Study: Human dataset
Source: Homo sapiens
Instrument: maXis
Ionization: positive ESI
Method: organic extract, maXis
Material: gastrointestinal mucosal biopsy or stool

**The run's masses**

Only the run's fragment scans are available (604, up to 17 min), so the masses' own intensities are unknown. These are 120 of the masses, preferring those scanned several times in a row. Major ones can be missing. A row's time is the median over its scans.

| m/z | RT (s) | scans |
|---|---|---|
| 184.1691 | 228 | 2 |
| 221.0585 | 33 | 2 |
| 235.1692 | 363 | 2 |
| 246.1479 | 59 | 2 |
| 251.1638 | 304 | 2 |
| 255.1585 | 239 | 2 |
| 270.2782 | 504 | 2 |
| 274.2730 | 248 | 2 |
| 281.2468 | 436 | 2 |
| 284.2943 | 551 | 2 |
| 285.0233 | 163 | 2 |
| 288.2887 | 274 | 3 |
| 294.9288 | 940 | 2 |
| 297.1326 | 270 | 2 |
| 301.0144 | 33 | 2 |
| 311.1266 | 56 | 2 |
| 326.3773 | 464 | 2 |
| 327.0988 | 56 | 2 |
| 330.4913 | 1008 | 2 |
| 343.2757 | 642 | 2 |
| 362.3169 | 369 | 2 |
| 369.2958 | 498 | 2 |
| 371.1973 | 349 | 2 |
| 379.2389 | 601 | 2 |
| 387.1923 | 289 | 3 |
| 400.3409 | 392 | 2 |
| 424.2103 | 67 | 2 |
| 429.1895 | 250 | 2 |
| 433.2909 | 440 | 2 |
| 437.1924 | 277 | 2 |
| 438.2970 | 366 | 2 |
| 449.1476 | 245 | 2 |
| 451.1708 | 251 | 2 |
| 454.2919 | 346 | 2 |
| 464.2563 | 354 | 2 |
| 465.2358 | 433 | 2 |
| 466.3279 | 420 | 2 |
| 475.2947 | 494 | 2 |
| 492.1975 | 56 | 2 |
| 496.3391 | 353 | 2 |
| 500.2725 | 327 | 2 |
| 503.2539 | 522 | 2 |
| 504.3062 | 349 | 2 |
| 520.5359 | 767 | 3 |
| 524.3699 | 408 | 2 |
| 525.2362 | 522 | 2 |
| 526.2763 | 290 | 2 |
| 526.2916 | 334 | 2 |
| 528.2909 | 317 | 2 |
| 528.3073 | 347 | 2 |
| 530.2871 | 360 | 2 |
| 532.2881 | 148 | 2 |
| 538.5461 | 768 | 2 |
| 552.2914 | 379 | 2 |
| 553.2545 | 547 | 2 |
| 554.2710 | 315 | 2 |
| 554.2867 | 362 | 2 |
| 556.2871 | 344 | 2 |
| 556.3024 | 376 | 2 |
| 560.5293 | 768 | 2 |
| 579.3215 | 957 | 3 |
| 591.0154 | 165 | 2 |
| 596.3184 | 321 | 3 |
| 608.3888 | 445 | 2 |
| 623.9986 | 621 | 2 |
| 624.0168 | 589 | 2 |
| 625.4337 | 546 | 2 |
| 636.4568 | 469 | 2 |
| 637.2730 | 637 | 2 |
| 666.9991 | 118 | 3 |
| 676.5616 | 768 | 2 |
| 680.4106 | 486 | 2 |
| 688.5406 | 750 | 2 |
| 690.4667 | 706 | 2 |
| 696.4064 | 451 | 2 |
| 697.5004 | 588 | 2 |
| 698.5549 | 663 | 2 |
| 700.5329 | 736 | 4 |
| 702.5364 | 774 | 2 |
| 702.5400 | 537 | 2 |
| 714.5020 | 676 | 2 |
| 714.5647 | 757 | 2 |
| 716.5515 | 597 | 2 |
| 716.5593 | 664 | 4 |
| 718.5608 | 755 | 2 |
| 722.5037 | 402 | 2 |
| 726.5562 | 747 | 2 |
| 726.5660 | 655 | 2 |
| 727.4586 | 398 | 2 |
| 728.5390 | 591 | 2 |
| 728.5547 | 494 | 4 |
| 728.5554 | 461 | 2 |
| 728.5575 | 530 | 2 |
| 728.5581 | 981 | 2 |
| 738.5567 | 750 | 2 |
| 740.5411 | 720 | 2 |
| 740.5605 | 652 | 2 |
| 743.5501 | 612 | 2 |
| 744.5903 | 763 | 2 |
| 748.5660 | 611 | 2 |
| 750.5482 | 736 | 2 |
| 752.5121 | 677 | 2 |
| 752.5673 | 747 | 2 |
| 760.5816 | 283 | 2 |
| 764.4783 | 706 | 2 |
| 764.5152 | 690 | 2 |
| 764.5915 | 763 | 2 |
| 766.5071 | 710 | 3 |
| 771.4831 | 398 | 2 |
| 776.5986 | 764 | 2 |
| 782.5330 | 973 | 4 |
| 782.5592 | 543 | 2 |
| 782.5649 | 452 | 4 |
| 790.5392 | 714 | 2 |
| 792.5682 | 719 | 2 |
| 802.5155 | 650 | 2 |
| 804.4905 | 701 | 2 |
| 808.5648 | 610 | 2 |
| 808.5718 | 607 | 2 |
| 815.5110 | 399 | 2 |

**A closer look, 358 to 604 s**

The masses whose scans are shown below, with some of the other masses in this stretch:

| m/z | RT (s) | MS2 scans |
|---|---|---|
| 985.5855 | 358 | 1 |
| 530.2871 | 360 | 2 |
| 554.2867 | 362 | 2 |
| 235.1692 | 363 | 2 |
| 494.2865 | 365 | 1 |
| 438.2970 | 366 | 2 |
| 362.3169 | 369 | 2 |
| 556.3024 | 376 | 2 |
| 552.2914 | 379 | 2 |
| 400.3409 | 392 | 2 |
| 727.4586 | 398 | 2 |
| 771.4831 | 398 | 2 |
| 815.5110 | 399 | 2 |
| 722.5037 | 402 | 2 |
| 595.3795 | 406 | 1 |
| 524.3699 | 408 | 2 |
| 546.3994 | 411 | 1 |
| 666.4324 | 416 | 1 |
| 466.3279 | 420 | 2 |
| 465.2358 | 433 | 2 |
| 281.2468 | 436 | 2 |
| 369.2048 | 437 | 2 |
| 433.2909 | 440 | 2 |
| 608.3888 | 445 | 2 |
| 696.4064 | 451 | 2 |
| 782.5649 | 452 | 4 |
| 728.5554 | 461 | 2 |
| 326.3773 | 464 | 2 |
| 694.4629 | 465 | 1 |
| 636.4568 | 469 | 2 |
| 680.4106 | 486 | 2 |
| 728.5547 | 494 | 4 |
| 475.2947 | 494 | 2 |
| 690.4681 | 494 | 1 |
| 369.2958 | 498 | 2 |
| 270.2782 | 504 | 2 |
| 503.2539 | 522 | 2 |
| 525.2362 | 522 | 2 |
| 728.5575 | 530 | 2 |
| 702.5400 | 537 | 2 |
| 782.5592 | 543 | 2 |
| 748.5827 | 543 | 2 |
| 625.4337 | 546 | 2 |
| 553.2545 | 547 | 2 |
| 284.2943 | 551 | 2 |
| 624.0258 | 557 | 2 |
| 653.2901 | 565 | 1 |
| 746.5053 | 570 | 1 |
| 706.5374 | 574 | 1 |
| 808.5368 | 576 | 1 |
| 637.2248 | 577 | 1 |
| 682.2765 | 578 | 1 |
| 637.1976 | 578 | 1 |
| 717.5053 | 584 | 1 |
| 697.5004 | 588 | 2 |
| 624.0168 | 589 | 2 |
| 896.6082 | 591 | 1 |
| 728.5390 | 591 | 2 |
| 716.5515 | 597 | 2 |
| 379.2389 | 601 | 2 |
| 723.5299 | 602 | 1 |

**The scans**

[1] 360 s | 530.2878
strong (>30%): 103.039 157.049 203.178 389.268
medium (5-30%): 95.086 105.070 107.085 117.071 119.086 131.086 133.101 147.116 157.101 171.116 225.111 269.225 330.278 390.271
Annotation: Ion C26H45NO8P+, likely [M+H]+ of C26H44NO8P; structure open. (p = 0.97).
Structure candidates for C26H44NO8P [M+H]+, most likely first:
- CCCCCC=CCC=CCC=CCC=CCCCC(=O)OCC(COP(=O)(O)OCCN)OC=O (in silico) (0.07)
- CCCCCC=CCC=CCC=CCC=CCCCC(=O)OC(COC=O)COP(=O)(O)OCCN (in silico) (0.06)
- not listed (0.87)
Assigned peaks:
- 95.086 = C7H11+
- 103.039 = C4H7O3+
- 105.070 = C8H9+
- 107.085 = C8H11+
- 117.071 = C9H9+
- 119.086 = C9H11+
- 131.086 = C10H11+
- 133.101 = C10H13+
- 147.116 = C11H15+
- 157.049 = C7H9O4+
- 157.101 = C12H13+
- 171.116 = C13H15+
- 203.178 = C15H23+
- 225.111 = C12H17O4+
- 269.225 = C20H29+
- 330.278 = C22H36NO+
- 389.268 = C24H37O4+

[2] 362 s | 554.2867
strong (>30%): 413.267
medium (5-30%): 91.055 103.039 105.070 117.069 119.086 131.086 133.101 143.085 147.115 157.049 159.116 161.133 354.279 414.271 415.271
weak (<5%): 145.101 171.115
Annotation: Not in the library, but it fragments like LPE 22:6 offset by +27.9949 = +CO. 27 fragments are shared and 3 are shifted. That gives C28H44NO8P ([M+H]+). The formula is firmer than the structure.
Assigned peaks:
- 91.055 = C7H7+
- 105.070 = C8H9+
- 117.069 = C9H9+
- 119.086 = C9H11+
- 131.086 = C10H11+
- 133.101 = C10H13+
- 143.085 = C11H11+
- 145.101 = C11H13+
- 147.115 = C11H15+
- 157.049 = C7H9O4+
- 159.116 = C12H15+
- 161.133 = C12H17+
- 171.115 = C13H15+
- 354.279 = C24H36NO+
- 413.267 = C26H37O4+

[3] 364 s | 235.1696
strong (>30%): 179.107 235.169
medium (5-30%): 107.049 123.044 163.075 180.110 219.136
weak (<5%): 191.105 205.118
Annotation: [M+H]+ of C15H22O2, probably 3,5-Ditert-butyl-4-hydroxybenzaldehyde, CC(C)(C)c1cc(C=O)cc(C(C)(C)C)c1O. (p = 0.88).
Structure candidates for C15H22O2 [M+H]+, most likely first:
- 3,5-Ditert-butyl-4-hydroxybenzaldehyde, CC(C)(C)c1cc(C=O)cc(C(C)(C)C)c1O (0.88)
- 3,5-Di-tert-butylsalicylaldehyde, CC(C)(C)c1cc(C=O)c(O)c(C(C)(C)C)c1 (0.05)
- not listed (0.07)
Assigned peaks:
- 107.049 = C7H7O+
- 123.044 = C7H7O2+
- 163.075 = C10H11O2+
- 179.107 = C11H15O2+ (piece *c1cc(C=O)cc(C(C)(C)C)c1O)
- 219.136 = C14H19O2+
- 235.169 = C15H23O2+ precursor

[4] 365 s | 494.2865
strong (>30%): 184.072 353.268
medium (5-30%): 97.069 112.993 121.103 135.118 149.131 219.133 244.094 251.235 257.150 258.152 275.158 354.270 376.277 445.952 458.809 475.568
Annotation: Ion formula probably C23H45NO8P+. (p = 0.83).
Assigned peaks:
- 135.118 = C10H15+
- 149.131 = C11H17+
- 251.235 = C17H31O+
- 257.150 = C10H26O5P+
- 353.268 = C21H37O4+

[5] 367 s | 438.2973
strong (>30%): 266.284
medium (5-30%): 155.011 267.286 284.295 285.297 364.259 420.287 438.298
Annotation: C21H44NO6P, seen as [M+H]+: LPE O-16:1.
Assigned peaks:
- 155.011 = C3H8O5P+
- 266.284 = C18H36N+
- 284.295 = C18H38NO+
- 364.259 = C18H39NO4P+
- 420.287 = C21H43NO5P+
- 438.298 = C21H45NO6P+ precursor

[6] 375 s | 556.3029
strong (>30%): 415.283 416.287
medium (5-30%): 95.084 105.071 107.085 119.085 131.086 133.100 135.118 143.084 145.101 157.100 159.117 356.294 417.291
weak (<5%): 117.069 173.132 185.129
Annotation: Composition C28H47NO8P+; not identified further. (p = 0.97).
Assigned peaks:
- 95.084 = C7H11+
- 107.085 = C8H11+
- 117.069 = C9H9+
- 119.085 = C9H11+
- 131.086 = C10H11+
- 133.100 = C10H13+
- 135.118 = C10H15+
- 143.084 = C11H11+
- 145.101 = C11H13+
- 157.100 = C12H13+
- 159.117 = C12H15+
- 173.132 = C13H17+
- 356.294 = C24H38NO+
- 415.283 = C26H39O4+

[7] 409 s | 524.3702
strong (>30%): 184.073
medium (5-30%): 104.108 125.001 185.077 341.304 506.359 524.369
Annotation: Fragments are those of a lysophosphatidylcholine. Mass fits LPC 18:0, C26H54NO7P, as [M+H]+.
Assigned peaks:
- 104.108 = C5H14NO+
- 125.001 = C2H6O4P+
- 341.304 = C21H41O3+
- 506.359 = C26H53NO6P+
- 524.369 = C26H55NO7P+ precursor

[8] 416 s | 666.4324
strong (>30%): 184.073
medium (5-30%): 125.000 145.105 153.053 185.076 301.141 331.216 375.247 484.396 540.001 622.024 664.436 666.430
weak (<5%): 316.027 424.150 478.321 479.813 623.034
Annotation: Ion C33H65NO10P+, likely [M+H]+ of C33H64NO10P; structure open. (p = 0.72). Class: Glycerophospholipids.
Assigned peaks:
- 125.000 = C2H6O4P+
- 153.053 = C8H9O3+
- 484.396 = C28H54NO5+
- 666.430 = C33H65NO10P+ precursor

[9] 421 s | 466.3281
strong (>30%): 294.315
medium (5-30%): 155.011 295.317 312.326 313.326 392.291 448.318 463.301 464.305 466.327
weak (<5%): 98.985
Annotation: Ion C23H49NO6P+, likely [M+H]+ of C23H48NO6P; structure open. (p = 0.95).
Structure candidates for C23H48NO6P [M+H]+, most likely first:
- CCCCCCCCC=CCCCCCCCCNCCOP(=O)(O)OCC(O)CO (in silico) (0.09)
- not listed (0.91)
Assigned peaks:
- 155.011 = C3H8O5P+
- 294.315 = C20H40N+
- 312.326 = C20H42NO+
- 392.291 = C20H43NO4P+
- 448.318 = C23H47NO5P+
- 466.327 = C23H49NO6P+ precursor

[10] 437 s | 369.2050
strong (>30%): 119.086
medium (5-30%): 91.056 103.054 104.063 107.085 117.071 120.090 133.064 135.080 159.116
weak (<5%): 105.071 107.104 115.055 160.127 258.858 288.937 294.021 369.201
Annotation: Composition C23H29O4+; not identified further. (p = 0.99).
Structure candidates for C23H28O4 [M+H]+, most likely first:
- Cc1ccc(C2OCC3(CO2)COC(c2ccc(C)cc2C)OC3)c(C)c1 (0.06)
- Cc1cc(C)cc(C2OCC3(CO2)COC(c2cc(C)cc(C)c2)OC3)c1 (0.05)
- Cc1ccc(C2OCC3(CO2)COC(c2ccc(C)c(C)c2)OC3)cc1C (in silico) (0.05)
- Cc1ccc(C)c(C2OCC3(CO2)COC(c2cc(C)ccc2C)OC3)c1 (0.04)
- Cc1cccc(C)c1C1OCC2(CO1)COC(c1c(C)cccc1C)OC2 (0.03)
- not listed (0.77)
Assigned peaks:
- 103.054 = C8H7+
- 107.085 = C8H11+
- 115.055 = C9H7+
- 117.071 = C9H9+
- 119.086 = C9H11+
- 133.064 = C9H9O+
- 135.080 = C9H11O+
- 159.116 = C12H15+
- 369.201 = C23H29O4+ precursor

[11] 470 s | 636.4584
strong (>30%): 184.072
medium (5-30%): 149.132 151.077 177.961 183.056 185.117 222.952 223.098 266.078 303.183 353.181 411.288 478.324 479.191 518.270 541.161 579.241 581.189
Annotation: Level 3: PC 25:0 | C33H66NO8P | [M+H]+.
Assigned peaks:
- 149.132 = C11H17+
- 185.117 = C10H17O3+
- 266.078 = C9H17NO6P+
- 411.288 = C20H44O6P+
- 478.324 = C24H49NO6P+

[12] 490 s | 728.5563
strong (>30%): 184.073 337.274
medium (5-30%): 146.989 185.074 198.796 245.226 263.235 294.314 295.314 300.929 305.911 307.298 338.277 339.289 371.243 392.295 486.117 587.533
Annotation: Ion formula probably C41H79NO7P+. (p = 0.81).
Assigned peaks:
- 245.226 = C18H29+
- 263.235 = C18H31O+
- 294.314 = C20H40N+
- 307.298 = C21H39O+
- 337.274 = C21H37O3+
- 339.289 = C21H39O3+
- 392.295 = C27H38NO+

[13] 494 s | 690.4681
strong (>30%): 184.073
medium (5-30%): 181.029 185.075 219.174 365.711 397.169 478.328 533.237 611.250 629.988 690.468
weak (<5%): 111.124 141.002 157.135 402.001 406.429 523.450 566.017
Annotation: Likely the lipid PS 30:0 (C36H70NO10P, [M+H-H2O]+). (p = 0.74).
Assigned peaks:
- 219.174 = C15H23O+
- 478.328 = C24H49NO6P+
- 690.468 = C36H69NO9P+ precursor

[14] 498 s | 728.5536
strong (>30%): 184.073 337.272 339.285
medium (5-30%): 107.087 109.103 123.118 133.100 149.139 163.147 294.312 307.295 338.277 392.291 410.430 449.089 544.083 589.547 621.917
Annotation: Ion formula probably C41H79NO7P+. (p = 0.81).
Assigned peaks:
- 133.100 = C10H13+
- 163.147 = C12H19+
- 337.272 = C21H37O3+
- 339.285 = C21H39O3+

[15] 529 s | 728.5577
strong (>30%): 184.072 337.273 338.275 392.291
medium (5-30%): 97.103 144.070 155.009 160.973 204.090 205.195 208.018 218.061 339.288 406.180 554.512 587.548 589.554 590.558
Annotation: Ion formula probably C41H79NO7P+. (p = 0.74).
Assigned peaks:
- 155.009 = C3H8O5P+
- 205.195 = C15H25+
- 337.273 = C21H37O3+
- 339.288 = C21H39O3+
- 554.512 = C34H68NO4+
- 587.548 = C36H76O3P+
- 589.554 = C39H73O3+

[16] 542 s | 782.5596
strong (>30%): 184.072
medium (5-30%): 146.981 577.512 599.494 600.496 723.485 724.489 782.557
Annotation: Composition C42H82NNaO8P+; not identified further. (p = 0.97).
Assigned peaks:
- 146.981 = C2H5NaO4P+
- 723.485 = C39H73NaO8P+
- 724.489 = C38H72NNaO8P+
- 782.557 = C42H82NNaO8P+ precursor

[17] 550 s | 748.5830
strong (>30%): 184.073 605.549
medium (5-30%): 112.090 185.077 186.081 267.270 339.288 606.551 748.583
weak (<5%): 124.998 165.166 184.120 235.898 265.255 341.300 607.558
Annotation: phosphatidylcholine; PC 33:0; C41H82NO8P; [M+H]+.
Assigned peaks:
- 124.998 = C2H6O4P+
- 339.288 = C21H39O3+
- 605.549 = C39H73O4+
- 748.583 = C41H83NO8P+ precursor

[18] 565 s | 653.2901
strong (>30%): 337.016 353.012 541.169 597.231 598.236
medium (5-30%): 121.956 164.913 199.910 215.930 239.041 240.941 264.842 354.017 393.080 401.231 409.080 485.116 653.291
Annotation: Losses from the precursor: C4H8 to 597.231.

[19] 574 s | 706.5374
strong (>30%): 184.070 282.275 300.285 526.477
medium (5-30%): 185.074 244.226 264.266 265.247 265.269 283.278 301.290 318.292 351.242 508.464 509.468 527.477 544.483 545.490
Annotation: Losses from the precursor: C6H10O5 to 544.483, C6H12O6 to 526.477.

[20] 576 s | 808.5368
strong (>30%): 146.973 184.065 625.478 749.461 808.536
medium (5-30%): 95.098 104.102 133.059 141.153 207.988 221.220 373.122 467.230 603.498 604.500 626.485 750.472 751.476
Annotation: Losses from the precursor: C3H9N to 749.461.

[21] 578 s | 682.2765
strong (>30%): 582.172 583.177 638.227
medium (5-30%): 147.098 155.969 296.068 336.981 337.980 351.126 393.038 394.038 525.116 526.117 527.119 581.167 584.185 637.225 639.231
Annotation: Ranked ion formulas (unconfirmed): C33H43F3N3O7S+ 0.17.

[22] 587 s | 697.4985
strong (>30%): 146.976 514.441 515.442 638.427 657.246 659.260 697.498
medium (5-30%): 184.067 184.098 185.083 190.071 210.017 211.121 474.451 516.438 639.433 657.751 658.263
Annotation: Losses from the precursor: C3H9N to 638.427.

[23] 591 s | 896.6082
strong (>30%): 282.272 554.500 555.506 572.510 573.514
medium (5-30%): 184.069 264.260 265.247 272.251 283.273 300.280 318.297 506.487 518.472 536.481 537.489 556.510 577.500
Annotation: Ion C49H86NO13+, likely [M+H]+ of C49H85NO13; structure open. (p = 0.74).
Assigned peaks:
- 318.297 = C18H40NO3+
- 536.481 = C37H62NO+
- 556.510 = C37H66NO2+

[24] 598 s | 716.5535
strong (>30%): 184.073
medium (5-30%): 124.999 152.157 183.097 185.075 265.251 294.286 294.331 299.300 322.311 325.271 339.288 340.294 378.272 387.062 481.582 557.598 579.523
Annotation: Lipid: PC O-32:2 (C40H78NO7P, [M+H]+). Sum composition; the individual chains are not resolved.
Assigned peaks:
- 124.999 = C2H6O4P+
- 265.251 = C18H33O+
- 322.311 = C21H40NO+
- 325.271 = C20H37O3+
- 339.288 = C21H39O3+

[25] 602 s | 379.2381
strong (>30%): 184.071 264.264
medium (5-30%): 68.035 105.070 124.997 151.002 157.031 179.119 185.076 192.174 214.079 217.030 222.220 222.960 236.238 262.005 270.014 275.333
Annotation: By mass alone: 105.070 C8H9+.

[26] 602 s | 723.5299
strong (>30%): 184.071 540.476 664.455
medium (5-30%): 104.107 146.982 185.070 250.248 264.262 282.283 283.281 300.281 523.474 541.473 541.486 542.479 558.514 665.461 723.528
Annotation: Losses from the precursor: C3H9N to 664.455. By mass alone: 104.107 C5H14NO+.

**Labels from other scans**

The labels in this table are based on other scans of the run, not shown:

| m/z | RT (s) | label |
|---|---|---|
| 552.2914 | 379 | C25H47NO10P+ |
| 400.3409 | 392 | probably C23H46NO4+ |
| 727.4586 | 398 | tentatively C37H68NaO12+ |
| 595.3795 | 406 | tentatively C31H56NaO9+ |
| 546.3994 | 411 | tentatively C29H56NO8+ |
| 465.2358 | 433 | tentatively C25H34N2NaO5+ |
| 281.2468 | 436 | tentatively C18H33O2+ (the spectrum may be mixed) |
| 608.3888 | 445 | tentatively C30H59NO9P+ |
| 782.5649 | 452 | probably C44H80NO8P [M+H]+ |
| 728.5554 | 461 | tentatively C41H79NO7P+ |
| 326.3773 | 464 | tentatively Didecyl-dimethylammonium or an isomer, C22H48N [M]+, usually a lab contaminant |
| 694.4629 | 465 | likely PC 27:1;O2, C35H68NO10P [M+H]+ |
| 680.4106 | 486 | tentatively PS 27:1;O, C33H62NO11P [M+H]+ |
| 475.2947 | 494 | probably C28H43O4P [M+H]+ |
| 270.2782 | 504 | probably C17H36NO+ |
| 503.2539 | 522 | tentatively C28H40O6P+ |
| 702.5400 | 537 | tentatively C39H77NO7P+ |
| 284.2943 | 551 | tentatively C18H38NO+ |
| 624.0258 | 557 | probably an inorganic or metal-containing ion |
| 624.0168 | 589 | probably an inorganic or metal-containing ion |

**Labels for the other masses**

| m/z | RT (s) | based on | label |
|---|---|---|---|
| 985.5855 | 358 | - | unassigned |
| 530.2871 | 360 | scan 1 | probably C26H44NO8P [M+H]+ |
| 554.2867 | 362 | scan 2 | probably C28H44NO8P [M+H]+ |
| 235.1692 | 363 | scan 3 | likely 3,5-Ditert-butyl-4-hydroxybenzaldehyde, C15H22O2 [M+H]+, usually a lab contaminant |
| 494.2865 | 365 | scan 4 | tentatively C23H45NO8P+ |
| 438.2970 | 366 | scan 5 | putatively LPE O-16:1, C21H44NO6P [M+H]+ |
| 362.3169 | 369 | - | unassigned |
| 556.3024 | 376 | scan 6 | C28H47NO8P+ |
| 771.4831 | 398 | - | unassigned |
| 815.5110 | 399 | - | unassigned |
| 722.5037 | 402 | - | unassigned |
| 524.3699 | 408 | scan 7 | LPC 18:0, C26H54NO7P [M+H]+ |
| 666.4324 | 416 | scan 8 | probably C33H64NO10P [M+H]+ |
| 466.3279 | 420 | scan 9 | probably C23H48NO6P [M+H]+ |
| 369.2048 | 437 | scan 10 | C23H29O4+ |
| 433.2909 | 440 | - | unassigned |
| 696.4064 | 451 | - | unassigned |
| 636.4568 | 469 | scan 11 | PC 25:0, C33H66NO8P [M+H]+ |
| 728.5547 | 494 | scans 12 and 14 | tentatively C41H79NO7P+ |
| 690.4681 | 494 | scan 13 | likely PS 30:0, C36H70NO10P [M+H-H2O]+ |
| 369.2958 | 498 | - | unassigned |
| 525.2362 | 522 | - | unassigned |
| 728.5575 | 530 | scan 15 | tentatively C41H79NO7P+ |
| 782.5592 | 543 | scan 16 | C42H82NNaO8P+ |
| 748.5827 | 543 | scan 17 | PC 33:0, C41H82NO8P [M+H]+ |
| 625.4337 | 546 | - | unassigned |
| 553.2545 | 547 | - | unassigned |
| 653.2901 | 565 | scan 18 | unassigned |
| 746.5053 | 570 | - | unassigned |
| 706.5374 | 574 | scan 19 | unassigned |
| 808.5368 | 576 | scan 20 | unassigned |
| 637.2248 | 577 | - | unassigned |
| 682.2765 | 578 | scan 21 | unassigned |
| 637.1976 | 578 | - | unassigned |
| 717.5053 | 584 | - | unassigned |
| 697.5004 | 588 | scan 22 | unassigned |
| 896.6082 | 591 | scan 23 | probably C49H85NO13 [M+H]+ |
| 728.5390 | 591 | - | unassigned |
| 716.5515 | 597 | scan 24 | PC O-32:2, C40H78NO7P [M+H]+ |
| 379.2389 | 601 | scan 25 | unassigned |
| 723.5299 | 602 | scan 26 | unassigned |